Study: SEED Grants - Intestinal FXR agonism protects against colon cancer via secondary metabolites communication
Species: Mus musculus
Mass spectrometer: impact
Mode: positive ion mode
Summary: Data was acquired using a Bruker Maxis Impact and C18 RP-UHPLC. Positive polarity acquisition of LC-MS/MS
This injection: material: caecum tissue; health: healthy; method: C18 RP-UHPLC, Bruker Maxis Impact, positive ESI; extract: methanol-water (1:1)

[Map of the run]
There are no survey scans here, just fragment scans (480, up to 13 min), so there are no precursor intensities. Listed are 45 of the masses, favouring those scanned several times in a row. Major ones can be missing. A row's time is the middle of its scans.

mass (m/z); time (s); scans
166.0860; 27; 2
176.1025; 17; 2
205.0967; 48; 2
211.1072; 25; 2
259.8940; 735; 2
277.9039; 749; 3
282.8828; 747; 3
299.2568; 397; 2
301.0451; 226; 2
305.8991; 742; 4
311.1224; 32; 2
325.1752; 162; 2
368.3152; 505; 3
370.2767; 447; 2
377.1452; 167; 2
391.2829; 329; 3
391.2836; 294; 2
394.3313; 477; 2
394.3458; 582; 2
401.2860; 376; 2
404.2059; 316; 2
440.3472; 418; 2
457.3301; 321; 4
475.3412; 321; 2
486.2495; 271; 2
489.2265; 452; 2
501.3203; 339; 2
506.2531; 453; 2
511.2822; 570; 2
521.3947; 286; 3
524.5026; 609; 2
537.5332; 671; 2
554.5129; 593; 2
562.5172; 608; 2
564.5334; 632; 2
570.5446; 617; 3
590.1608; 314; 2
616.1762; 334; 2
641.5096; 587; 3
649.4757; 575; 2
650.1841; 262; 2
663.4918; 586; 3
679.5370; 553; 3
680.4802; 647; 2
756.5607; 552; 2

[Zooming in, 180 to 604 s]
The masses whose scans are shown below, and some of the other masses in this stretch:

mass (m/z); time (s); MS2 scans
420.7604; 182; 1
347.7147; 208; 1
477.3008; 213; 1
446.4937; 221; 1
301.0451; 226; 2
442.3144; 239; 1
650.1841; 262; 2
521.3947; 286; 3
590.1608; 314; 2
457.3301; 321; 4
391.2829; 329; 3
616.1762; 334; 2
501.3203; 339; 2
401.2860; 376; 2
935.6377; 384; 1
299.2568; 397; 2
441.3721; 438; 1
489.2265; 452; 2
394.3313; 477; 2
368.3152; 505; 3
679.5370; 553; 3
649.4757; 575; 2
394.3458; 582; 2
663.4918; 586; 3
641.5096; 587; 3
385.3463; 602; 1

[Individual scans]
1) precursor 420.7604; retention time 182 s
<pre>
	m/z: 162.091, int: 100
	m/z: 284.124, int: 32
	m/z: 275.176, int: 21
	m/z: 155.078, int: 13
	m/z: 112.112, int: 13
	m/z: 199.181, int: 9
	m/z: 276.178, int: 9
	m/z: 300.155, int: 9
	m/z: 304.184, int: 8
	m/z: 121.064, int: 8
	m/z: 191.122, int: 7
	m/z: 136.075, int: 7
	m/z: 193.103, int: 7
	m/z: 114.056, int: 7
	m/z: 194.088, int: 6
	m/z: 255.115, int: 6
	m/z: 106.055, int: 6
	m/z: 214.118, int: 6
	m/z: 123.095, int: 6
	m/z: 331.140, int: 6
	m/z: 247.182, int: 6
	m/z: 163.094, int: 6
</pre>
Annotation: Low-mass fragments fit 114.056 C5H8NO2+, 112.112 C7H14N+.

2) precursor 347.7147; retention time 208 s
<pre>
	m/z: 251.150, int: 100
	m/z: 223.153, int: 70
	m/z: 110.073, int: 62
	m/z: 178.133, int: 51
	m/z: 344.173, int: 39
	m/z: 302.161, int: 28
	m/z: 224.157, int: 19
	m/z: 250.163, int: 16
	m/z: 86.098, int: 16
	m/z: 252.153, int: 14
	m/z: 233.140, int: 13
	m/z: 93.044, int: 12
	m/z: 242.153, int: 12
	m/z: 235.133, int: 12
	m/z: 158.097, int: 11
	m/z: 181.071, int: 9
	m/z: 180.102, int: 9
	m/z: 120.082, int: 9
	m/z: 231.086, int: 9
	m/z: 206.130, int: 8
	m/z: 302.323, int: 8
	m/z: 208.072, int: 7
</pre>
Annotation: Low-mass fragments fit 93.044 C5H5N2+.

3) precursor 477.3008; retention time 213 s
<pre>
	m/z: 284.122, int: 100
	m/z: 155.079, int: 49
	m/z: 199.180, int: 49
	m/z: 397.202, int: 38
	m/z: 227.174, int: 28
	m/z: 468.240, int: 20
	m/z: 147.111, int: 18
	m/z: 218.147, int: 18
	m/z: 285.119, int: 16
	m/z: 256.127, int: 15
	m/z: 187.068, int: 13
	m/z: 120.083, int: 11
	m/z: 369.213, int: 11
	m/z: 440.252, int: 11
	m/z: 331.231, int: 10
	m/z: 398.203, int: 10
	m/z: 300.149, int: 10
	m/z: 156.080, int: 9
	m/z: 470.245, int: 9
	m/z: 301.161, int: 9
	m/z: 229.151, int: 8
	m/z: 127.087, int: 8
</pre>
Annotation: Low-mass fragments fit 127.087 C6H11N2O+.

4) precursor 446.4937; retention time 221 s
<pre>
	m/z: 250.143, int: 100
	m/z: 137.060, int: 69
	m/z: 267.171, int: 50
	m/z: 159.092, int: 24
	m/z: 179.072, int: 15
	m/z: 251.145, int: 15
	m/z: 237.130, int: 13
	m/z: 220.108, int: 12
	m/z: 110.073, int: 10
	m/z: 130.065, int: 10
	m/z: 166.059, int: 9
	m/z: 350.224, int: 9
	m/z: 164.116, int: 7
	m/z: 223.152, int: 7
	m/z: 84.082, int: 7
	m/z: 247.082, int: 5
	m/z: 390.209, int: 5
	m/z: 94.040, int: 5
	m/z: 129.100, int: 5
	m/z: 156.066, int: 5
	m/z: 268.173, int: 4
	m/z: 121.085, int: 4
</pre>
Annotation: Low-mass fragments fit 137.060 C8H9O2+, 130.065 C9H8N+, 94.040 C4H4N3+.

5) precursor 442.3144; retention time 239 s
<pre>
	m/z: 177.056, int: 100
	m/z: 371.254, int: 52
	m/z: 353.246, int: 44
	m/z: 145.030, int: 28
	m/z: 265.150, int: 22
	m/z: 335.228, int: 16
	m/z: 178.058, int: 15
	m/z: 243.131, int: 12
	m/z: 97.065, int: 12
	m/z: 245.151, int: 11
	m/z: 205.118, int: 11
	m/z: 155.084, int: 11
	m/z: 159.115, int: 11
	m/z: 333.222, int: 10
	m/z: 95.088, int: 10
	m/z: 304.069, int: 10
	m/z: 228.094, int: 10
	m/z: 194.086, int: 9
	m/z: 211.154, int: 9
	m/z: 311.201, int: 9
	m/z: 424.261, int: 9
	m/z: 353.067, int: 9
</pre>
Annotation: Ion formula probably C24H44NO6+.

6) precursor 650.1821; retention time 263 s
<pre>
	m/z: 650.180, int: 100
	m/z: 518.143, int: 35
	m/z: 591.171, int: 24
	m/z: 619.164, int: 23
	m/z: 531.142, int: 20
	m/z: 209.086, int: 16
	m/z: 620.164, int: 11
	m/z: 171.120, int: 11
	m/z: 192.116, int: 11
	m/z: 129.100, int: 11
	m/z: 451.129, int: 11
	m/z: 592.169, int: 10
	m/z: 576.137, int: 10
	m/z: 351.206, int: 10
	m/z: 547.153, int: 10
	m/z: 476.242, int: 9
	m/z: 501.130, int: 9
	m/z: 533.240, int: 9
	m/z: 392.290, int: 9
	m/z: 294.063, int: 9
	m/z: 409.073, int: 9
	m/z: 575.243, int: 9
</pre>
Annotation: Mass differences fit C5H8O4 to 518.143.

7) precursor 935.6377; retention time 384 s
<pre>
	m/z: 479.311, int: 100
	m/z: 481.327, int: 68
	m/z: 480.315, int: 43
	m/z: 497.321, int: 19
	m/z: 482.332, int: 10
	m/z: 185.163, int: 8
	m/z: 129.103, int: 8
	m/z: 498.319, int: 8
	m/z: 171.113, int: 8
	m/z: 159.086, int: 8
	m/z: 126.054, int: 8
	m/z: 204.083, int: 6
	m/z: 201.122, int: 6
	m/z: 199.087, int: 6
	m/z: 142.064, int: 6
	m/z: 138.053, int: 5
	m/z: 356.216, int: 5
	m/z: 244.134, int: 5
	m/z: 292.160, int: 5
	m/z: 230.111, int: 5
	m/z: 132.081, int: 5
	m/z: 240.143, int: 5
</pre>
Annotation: Ion formula probably C58H88NaO8+. This scan alone may not settle the call. (p = 0.73).
Annotated peaks:
- 479.311 = C29H44NaO4+
- 481.327 = C29H46NaO4+

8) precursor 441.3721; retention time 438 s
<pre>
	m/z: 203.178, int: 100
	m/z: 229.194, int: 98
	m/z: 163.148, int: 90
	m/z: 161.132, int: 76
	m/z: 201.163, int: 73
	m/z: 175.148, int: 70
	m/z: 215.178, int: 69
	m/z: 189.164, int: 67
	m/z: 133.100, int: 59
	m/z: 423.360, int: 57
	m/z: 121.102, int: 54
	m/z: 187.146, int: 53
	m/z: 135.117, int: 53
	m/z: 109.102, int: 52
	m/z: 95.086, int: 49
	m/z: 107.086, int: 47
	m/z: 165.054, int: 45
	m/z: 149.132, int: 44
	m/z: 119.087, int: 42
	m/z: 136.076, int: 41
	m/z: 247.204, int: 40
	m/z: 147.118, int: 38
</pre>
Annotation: The ion is C30H49O2+. (p = 1.00). Likely class: Prenol lipids.
Annotated peaks:
- 95.086 = C7H11+
- 107.086 = C8H11+
- 121.102 = C9H13+
- 133.100 = C10H13+
- 135.117 = C10H15+
- 149.132 = C11H17+
- 161.132 = C12H17+
- 163.148 = C12H19+
- 175.148 = C13H19+
- 189.164 = C14H21+
- 201.163 = C15H21+
- 229.194 = C17H25+
- 423.360 = C30H47O+ (H2O lost)

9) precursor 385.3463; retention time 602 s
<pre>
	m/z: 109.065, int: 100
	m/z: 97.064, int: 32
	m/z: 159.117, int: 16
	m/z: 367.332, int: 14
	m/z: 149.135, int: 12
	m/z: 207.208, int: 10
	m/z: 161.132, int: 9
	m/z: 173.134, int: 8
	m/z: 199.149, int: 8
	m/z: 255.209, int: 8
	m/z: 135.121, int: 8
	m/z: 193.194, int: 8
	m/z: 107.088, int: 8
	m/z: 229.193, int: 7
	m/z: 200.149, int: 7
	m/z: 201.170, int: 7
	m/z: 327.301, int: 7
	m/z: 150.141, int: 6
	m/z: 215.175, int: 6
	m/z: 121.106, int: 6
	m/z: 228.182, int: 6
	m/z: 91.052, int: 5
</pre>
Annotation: Likely formula C27H44O ([M+H]+, ion C27H45O+). (p = 0.79). Likely class: Steroids and steroid derivatives.
Annotated peaks:
- 109.065 = C7H9O+
- 159.117 = C12H15+
- 161.132 = C12H17+
- 193.194 = C14H25+
- 255.209 = C19H27+

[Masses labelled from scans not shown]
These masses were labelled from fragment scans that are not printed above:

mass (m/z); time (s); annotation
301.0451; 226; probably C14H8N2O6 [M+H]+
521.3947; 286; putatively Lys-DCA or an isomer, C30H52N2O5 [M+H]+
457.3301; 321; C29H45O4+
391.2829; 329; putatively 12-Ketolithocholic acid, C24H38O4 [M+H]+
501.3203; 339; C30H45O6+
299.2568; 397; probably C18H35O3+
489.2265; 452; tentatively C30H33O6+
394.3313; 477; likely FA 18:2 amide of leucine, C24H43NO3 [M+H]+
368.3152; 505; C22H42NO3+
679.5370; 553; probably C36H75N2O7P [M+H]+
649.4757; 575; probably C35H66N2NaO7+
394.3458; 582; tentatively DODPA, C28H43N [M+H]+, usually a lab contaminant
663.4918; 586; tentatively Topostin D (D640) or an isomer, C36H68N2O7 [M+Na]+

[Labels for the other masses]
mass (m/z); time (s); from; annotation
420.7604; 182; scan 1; unlabelled
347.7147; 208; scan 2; unlabelled
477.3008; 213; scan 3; unlabelled
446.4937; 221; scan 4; unlabelled
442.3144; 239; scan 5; tentatively C24H44NO6+
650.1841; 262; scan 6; unlabelled
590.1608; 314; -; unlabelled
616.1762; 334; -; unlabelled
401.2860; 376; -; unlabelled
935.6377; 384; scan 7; tentatively C58H88NaO8+
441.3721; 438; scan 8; C30H49O2+
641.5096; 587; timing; probably [M+H]+ of the molecule that gives 663.4918 (tentatively Topostin D (D640) or an isomer)
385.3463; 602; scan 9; probably C27H44O [M+H]+

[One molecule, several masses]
- At 586 s, 2 masses probably come from one molecule, tentatively Topostin D (D640) or an isomer (C36H68N2O7): 663.4918 [M+Na]+ and 641.5096 [M+H]+.